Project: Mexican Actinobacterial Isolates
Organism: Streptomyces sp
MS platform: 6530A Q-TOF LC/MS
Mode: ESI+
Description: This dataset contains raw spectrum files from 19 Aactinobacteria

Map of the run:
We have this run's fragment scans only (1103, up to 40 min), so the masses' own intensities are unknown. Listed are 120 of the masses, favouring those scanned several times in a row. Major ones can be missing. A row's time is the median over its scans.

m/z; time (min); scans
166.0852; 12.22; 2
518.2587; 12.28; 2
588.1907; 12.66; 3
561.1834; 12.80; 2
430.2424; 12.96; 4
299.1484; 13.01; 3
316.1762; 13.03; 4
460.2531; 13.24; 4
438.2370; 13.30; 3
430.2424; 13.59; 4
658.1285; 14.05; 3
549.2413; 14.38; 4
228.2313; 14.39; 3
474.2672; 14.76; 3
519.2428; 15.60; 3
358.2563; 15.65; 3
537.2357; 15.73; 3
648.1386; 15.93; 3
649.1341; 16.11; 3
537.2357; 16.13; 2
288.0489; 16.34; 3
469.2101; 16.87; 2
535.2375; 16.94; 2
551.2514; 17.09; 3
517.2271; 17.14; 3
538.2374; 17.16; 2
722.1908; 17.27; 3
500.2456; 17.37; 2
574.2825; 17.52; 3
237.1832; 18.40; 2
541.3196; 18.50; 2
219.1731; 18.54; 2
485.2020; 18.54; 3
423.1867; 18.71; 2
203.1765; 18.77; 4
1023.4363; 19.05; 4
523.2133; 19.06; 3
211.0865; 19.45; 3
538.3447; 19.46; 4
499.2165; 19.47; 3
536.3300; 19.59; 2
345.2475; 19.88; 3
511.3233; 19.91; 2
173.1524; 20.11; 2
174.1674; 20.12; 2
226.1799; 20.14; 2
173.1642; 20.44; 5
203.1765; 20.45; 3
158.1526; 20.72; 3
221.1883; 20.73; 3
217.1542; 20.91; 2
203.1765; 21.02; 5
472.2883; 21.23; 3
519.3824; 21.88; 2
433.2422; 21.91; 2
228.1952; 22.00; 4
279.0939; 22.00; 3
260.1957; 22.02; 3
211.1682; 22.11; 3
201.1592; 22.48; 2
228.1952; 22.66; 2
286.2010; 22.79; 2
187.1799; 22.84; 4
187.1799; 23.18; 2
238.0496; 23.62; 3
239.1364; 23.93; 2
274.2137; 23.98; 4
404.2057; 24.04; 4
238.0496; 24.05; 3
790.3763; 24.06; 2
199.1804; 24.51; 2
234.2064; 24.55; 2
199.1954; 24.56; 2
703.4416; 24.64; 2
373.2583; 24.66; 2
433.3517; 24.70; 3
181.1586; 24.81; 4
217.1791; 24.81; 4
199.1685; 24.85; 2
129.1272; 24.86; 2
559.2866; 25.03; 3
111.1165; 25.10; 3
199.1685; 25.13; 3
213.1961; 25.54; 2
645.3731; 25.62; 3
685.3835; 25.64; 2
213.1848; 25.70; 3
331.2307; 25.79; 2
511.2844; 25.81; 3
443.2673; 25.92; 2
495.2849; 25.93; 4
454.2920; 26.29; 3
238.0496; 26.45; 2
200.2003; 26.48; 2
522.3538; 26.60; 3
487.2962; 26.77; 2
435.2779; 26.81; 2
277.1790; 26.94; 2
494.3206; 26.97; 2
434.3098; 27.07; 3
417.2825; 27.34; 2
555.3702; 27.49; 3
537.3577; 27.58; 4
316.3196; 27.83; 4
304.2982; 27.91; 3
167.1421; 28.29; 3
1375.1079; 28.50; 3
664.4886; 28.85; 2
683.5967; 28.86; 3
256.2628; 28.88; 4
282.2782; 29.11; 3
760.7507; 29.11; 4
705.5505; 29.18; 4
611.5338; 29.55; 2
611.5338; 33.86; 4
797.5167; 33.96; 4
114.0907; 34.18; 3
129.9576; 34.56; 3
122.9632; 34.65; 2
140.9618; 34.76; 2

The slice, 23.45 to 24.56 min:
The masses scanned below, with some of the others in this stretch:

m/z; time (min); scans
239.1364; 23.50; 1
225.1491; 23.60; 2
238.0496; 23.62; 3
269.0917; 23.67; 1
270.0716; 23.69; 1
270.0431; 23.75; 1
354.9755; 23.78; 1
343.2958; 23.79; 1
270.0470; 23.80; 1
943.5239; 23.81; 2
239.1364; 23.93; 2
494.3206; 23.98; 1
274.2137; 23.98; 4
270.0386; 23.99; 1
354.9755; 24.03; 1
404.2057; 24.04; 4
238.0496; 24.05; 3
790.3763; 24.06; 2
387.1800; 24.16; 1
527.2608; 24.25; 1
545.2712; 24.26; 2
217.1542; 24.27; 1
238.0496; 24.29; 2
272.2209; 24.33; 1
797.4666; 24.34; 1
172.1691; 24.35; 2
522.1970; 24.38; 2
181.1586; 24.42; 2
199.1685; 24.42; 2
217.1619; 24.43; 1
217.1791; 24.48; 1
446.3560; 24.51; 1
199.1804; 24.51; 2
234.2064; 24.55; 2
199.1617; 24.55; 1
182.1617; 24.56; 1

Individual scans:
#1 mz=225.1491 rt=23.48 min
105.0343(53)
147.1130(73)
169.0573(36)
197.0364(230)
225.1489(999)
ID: Tentative composition C13H21O3+. Another ion of the same compound would help confirm this.

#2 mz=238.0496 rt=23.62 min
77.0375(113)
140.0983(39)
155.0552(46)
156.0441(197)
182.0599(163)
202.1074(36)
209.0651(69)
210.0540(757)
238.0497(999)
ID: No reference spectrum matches. Candidate ion formulas, none certain: C14H8NO3+ 0.66. Top candidate: [M+H]+ of C14H7NO3. Under C14H8NO3+: fragment formulas: 210.0540 C13H8NO2+, 182.0599 C12H8NO+, 156.0441 C10H6NO+. Mass differences fit CO to 210.0540.

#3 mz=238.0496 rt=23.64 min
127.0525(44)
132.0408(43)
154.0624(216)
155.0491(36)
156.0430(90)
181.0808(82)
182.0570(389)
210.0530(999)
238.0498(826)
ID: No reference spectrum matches. Candidate ion formulas, none certain: C6H12N3O5S+ 0.15. Mass differences fit CO to 210.0530.

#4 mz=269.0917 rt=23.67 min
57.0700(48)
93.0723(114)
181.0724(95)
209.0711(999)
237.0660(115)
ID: C15H13N2O3+; most likely C15H12N2O3 as [M+H]+. No structure assigned.
Fragment ions: 237.0660 C14H9N2O2+ loss of CH4O; 209.0711 C13H9N2O+ loss of C2H4O2

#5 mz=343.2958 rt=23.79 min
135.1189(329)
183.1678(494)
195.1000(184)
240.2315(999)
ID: The ion is C19H39N2O3+. Some main peaks are unassigned, so the spectrum may be mixed.

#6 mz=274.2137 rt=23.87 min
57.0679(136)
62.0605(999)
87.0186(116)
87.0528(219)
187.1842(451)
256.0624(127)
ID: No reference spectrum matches. No confident formula. Fragments with one fitting formula: 62.0605 C2H8NO+, 57.0679 C4H9+.

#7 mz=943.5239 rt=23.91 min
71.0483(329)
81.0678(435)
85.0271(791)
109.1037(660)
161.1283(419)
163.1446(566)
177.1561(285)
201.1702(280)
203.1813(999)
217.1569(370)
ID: Tentative composition C48H79O18+.
Fragment ions: 217.1569 C15H21O+; 203.1813 C15H23+; 85.0271 C4H5O2+; 81.0678 C6H9+; 71.0483 C4H7O+
Candidates for C48H78O18 [M+H]+, with the chance of each: CC(C)=CCC1OC23CC4(CO2)C(CCC2C5(C)CCC(OC6OC(CO)C(O)C(OC7OC(CO)C(O)C(O)C7O)C6OC6OC(C)C(O)C(O)C6O)C(C)(C)C5CCC24C)C3C1(C)O, p=14%; C=C(C)C1CCC2(C(=O)OC3OC(COC4OC(CO)C(OC5OC(C)C(O)C(O)C5O)C(O)C4O)C(O)C(O)C3O)CCC3(C)C(CCC4C5(C)CCC(O)C(C)(CO)C5CCC43C)C12, p=4%; CC1OC(OC2C(O)C(CO)OC(OC3CCC4(C)C(CCC5(C)C4CC=C4C6CC(C)(C)CCC6(C(=O)O)CCC45C)C3(C)CO)C2OC2OC(CO)C(O)C(O)C2O)C(O)C(O)C1O, p=4%; none of these, p=78%

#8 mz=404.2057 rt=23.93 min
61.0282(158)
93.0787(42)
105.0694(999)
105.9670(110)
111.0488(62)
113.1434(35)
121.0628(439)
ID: C22H30NO6+; most likely C22H26O6 as [M+NH4]+. No structure assigned.
Fragment ions: 121.0628 C8H9O+; 105.0694 C8H9+; 61.0282 C2H5O2+
Candidates for C22H26O6 [M+NH4]+, with the chance of each: Cc1ccc(C2OC3COC(c4ccc(C)cc4)OC3C(C(O)CO)O2)cc1, p=44%; Cc1ccc(C2OCC(C(O)C(O)C3COC(c4ccc(C)cc4)O3)O2)cc1, p=9%; Cc1ccccc1C1OC2COC(c3ccccc3C)OC2C(C(O)CO)O1, p=4%; Cc1ccc(C2OCC(C3OC(c4ccc(C)cc4)OC3C(O)CO)O2)cc1, p=3%; none of these, p=40%

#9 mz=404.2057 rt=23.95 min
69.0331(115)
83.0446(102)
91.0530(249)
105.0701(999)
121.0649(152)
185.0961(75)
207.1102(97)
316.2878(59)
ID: Tentative composition C22H30NO6+.
Fragment ions: 185.0961 C13H13O+; 121.0649 C8H9O+; 105.0701 C8H9+; 91.0530 C7H7+; 69.0331 C4H5O+

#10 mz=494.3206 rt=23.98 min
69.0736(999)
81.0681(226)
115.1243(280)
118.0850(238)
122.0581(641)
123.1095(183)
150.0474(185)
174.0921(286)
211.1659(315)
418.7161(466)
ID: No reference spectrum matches. No confident formula. Fragments with one fitting formula: 118.0850 C5H12NO2+, 115.1243 C6H15N2+.

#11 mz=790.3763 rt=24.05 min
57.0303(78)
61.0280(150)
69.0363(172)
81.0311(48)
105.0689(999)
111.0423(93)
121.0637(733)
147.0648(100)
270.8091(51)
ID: Appears at about the same time as scan 8, and together they fit one molecule, C22H26O6, as [M+NH4]+ there and [2M+NH4]+ here. So this ion is probably C44H56NO12+.
Fragment ions: 147.0648 C6H11O4+; 121.0637 C8H9O+; 111.0423 C6H7O2+; 105.0689 C8H9+; 61.0280 C2H5O2+

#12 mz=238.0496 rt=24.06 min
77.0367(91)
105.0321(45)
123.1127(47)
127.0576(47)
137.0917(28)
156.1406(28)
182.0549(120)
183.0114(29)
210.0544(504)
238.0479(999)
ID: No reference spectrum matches. Candidate ion formulas, none certain: C14H8NO3+ 0.66. Top candidate: [M+H]+ of C14H7NO3. Mass differences fit CO to 210.0544.

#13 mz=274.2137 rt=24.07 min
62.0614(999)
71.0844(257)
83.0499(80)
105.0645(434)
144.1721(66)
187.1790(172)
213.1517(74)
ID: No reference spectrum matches. Candidate ion formulas, none certain: C13H28N3O3+ 0.42. Fragments with one fitting formula: 71.0844 C5H11+, 62.0614 C2H8NO+.

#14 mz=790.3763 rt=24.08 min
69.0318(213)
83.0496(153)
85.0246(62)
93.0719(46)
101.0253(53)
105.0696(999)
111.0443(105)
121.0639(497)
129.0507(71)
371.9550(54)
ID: Comes out with scan 8, and the two masses fit one molecule, C22H26O6, as [M+NH4]+ there and [2M+NH4]+ here. That would make the ion C44H56NO12+.
Fragment ions: 121.0639 C8H9O+; 111.0443 C6H7O2+; 105.0696 C8H9+; 83.0496 C5H7O+; 69.0318 C4H5O+

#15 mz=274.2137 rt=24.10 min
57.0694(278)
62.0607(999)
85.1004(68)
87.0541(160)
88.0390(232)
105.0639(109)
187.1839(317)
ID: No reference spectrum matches. No confident formula. Fragments with one fitting formula: 105.0639 C3H9N2O2+, 88.0390 C3H6NO2+, 87.0541 C3H7N2O+, 85.1004 C6H13+, 62.0607 C2H8NO+, 57.0694 C4H9+.

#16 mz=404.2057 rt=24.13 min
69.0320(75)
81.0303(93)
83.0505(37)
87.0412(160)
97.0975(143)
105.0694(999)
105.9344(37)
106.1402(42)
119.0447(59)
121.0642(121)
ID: C22H30NO6+; most likely C22H26O6 as [M+NH4]+. No structure assigned.
Fragment ions: 121.0642 C8H9O+; 105.0694 C8H9+; 69.0320 C4H5O+
Candidates for C22H26O6 [M+NH4]+, with the chance of each: Cc1ccc(C2OC3COC(c4ccc(C)cc4)OC3C(C(O)CO)O2)cc1, p=44%; Cc1ccc(C2OCC(C(O)C(O)C3COC(c4ccc(C)cc4)O3)O2)cc1, p=9%; Cc1ccccc1C1OC2COC(c3ccccc3C)OC2C(C(O)CO)O1, p=4%; Cc1ccc(C2OCC(C3OC(c4ccc(C)cc4)OC3C(O)CO)O2)cc1, p=3%; none of these, p=40%

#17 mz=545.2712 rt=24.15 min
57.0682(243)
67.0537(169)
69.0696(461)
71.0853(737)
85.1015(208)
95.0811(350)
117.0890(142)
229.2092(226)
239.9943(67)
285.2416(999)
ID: A weak lead: LPI 14:0, C23H45O12P, [M+H]+.
Fragment ions: 285.2416 C17H33O3+; 117.0890 C6H13O2+; 85.1015 C6H13+; 71.0853 C5H11+; 69.0696 C5H9+; 67.0537 C5H7+; 57.0682 C4H9+

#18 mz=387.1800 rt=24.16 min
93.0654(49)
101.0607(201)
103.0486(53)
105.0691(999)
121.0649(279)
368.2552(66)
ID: [M+H]+ of C22H26O6; best candidate, uncertain: Cc1ccc(C2OC3COC(c4ccc(C)cc4)OC3C(C(O)CO)O2)cc1.
Fragment ions: 121.0649 C8H9O+; 105.0691 C8H9+; 101.0607 C5H9O2+
Candidates for C22H26O6 [M+H]+, with the chance of each: Cc1ccc(C2OC3COC(c4ccc(C)cc4)OC3C(C(O)CO)O2)cc1, p=63%; Cc1ccccc1C1OC2COC(c3ccccc3C)OC2C(C(O)CO)O1, p=3%; none of these, p=34%

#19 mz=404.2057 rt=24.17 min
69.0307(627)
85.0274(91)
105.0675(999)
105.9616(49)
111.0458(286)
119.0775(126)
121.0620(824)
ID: Tentative composition C22H30NO6+. This scan alone may not settle the call. Some main peaks are unassigned, so the spectrum may be mixed.

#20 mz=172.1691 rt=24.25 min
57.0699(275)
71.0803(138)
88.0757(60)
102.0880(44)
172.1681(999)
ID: C10H22NO+; most likely C10H21NO as [M+H]+. No structure assigned.
Fragment ions: 172.1681 C10H22NO+ (precursor); 88.0757 C4H10NO+ loss of C6H12; 57.0699 C4H9+ loss of C6H13NO

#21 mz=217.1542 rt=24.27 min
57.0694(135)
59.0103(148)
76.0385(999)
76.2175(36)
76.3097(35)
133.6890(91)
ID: C10H21N2O3+; most likely C10H20N2O3 as [M+H]+. No structure assigned. Class: Carboxylic acids and derivatives.
Fragment ions: 76.0385 C2H6NO2+ loss of C8H15NO; 57.0694 C4H9+ loss of C6H12N2O3

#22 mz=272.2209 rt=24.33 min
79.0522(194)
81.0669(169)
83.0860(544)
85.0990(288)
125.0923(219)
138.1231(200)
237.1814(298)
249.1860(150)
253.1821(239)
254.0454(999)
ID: Tentative composition C15H30NO3+. This scan alone may not settle the call. Some main peaks are unassigned, so the spectrum may be mixed.

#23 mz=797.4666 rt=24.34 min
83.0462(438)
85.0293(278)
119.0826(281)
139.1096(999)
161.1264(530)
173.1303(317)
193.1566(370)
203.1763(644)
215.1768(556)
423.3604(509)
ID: Tentative composition C42H69O14+.
Fragment ions: 423.3604 C30H47O+; 215.1768 C16H23+; 193.1566 C13H21O+; 173.1303 C13H17+; 139.1096 C9H15O+; 85.0293 C4H5O2+
Candidates for C42H68O14 [M+H]+, with the chance of each: Soyasaponin III, CC1(C)CC(O)C2(C)CCC3(C)C(=CCC4C5(C)CCC(OC6OC(C(=O)O)C(O)C(O)C6OC6OC(CO)C(O)C(O)C6O)C(C)(CO)C5CCC43C)C2C1, p=14%; none of these, p=86%

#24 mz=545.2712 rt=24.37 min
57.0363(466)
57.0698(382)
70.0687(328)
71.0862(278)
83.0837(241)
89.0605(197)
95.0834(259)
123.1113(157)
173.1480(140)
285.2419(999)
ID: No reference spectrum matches. No confident formula. Fragments with one fitting formula: 89.0605 C4H9O2+, 83.0837 C6H11+, 71.0862 C5H11+, 57.0698 C4H9+. Often a marker: 89.0605 (polyethylene glycol unit); isomers are possible.

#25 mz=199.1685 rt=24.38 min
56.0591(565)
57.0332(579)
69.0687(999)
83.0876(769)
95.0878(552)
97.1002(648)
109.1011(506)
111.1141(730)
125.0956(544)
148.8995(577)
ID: C12H23O2+; most likely C12H22O2 as [M+H]+. No structure assigned. Some main peaks are unassigned, so the spectrum may be mixed.

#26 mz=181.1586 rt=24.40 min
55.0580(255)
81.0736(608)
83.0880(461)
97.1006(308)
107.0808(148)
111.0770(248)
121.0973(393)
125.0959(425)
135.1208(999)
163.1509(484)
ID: The ion is C12H21O+. Another ion of the same compound would help confirm this. Some main peaks are unassigned, so the spectrum may be mixed.

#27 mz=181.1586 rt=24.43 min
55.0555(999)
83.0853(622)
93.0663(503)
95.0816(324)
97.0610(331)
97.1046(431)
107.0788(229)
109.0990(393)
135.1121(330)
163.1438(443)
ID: C12H21O+; most likely C12H20O as [M+H]+. No structure assigned. Some main peaks are unassigned, so the spectrum may be mixed.

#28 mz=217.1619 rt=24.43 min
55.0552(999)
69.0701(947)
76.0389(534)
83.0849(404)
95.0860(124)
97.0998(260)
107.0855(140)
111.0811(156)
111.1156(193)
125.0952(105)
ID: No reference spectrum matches. No confident formula. Fragments with one fitting formula: 111.1156 C8H15+, 97.0998 C7H13+, 83.0849 C6H11+, 69.0701 C5H9+, 55.0552 C4H7+.

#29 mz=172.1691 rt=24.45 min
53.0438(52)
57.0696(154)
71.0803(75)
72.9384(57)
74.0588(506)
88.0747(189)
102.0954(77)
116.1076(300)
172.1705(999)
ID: C10H22NO+; most likely C10H21NO as [M+H]+. No structure assigned.
Fragment ions: 172.1705 C10H22NO+ (precursor); 116.1076 C6H14NO+ loss of C4H8; 88.0747 C4H10NO+ loss of C6H12; 74.0588 C3H8NO+ loss of C7H14; 57.0696 C4H9+ loss of C6H13NO
Candidates for C10H21NO [M+H]+, with the chance of each: Decanamide, CCCCCCCCCC(N)=O, p=42%; N-pentylpentanamide, CCCCCNC(=O)CCCC, p=4%; N-butyl-4-methylpentanamide, CCCCNC(=O)CCC(C)C, p=3%; N-butylhexanamide, CCCCCC(=O)NCCCC, p=3%; none of these, p=48%

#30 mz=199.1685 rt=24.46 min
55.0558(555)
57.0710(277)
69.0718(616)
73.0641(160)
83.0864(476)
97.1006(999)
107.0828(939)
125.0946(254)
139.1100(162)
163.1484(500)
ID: The ion is C12H23O2+.
Fragment ions: 163.1484 C12H19+ loss of 2 H2O; 139.1100 C9H15O+ loss of C3H8O; 125.0946 C8H13O+ loss of C4H10O; 97.1006 C7H13+ loss of C5H10O2; 83.0864 C6H11+ loss of C6H12O2; 73.0641 C4H9O+ loss of C8H14O; 57.0710 C4H9+ loss of C8H14O2; 55.0558 C4H7+ loss of C8H16O2

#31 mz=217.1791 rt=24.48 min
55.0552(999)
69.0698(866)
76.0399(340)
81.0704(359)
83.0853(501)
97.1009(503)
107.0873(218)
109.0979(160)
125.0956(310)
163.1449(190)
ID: C12H25O3+; most likely C12H24O3 as [M+H]+. No structure assigned.
Fragment ions: 97.1009 C7H13+ loss of C5H12O3; 83.0853 C6H11+ loss of C6H14O3; 81.0704 C6H9+; 69.0698 C5H9+ loss of C7H16O3; 55.0552 C4H7+ loss of C8H18O3

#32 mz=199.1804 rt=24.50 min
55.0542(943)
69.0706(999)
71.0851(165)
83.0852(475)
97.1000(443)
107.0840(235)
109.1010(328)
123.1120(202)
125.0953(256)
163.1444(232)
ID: Tentative composition C11H23N2O+.
Fragment ions: 125.0953 C8H13O+ loss of C3H10N2; 109.1010 C8H13+ loss of C3H10N2O; 107.0840 C8H11+; 97.1000 C7H13+ loss of C4H10N2O; 83.0852 C6H11+ loss of C5H12N2O; 71.0851 C5H11+ loss of C6H12N2O; 69.0706 C5H9+ loss of C6H14N2O; 55.0542 C4H7+ loss of C7H16N2O

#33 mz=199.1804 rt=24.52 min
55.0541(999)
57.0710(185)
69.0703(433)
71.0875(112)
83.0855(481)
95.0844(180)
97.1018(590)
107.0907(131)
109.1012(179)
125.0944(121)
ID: Tentative composition C11H23N2O+.
Fragment ions: 125.0944 C8H13O+ loss of C3H10N2; 109.1012 C8H13+ loss of C3H10N2O; 97.1018 C7H13+ loss of C4H10N2O; 95.0844 C7H11+ loss of C4H12N2O; 83.0855 C6H11+ loss of C5H12N2O; 69.0703 C5H9+ loss of C6H14N2O; 57.0710 C4H9+ loss of C7H14N2O; 55.0541 C4H7+ loss of C7H16N2O

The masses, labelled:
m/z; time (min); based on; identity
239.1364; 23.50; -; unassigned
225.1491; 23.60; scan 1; tentatively C13H21O3+
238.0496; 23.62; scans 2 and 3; unassigned
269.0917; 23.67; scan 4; probably C15H12N2O3 [M+H]+
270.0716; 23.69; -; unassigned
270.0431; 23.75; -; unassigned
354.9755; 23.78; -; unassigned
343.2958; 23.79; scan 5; probably C19H39N2O3+ (the spectrum may be mixed)
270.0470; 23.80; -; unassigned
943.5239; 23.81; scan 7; tentatively C48H79O18+
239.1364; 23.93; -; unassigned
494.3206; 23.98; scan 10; unassigned
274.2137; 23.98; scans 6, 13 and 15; unassigned
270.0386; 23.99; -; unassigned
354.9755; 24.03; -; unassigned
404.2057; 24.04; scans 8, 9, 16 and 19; probably C22H26O6 [M+NH4]+
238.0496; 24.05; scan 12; unassigned
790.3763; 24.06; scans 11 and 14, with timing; probably [2M+NH4]+ of the molecule that gives 404.2057 (C22H26O6)
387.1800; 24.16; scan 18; tentatively Cc1ccc(C2OC3COC(c4ccc(C)cc4)OC3C(C(O)CO)O2)cc1, C22H26O6 [M+H]+
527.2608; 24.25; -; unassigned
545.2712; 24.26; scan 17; tentatively LPI 14:0, C23H45O12P [M+H]+
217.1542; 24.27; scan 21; probably C10H20N2O3 [M+H]+
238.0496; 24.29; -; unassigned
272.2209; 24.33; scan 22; tentatively C15H30NO3+ (the spectrum may be mixed)
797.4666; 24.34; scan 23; tentatively C42H69O14+
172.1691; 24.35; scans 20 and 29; probably C10H21NO [M+H]+
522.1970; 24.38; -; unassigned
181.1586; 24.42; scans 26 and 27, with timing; probably [M+H-2H2O]+ of the molecule that gives 217.1791 (C12H24O3)
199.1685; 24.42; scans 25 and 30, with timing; probably [M+H-H2O]+ of the molecule that gives 217.1791 (C12H24O3)
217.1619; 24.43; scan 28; unassigned
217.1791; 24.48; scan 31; probably C12H24O3 [M+H]+
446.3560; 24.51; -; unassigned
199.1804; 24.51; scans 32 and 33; tentatively C11H23N2O+
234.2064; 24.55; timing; probably [M+NH4]+ of the molecule that gives 217.1791 (C12H24O3)
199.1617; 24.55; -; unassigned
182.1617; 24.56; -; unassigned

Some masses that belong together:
- At 24.04 min, 2 masses probably come from one molecule, C22H26O6: 404.2057 [M+NH4]+ and 790.3763 [2M+NH4]+.
- At 24.48 min, 4 masses probably come from one molecule, C12H24O3: 217.1791 [M+H]+, 234.2064 [M+NH4]+, 199.1685 [M+H-H2O]+ and 181.1586 [M+H-2H2O]+.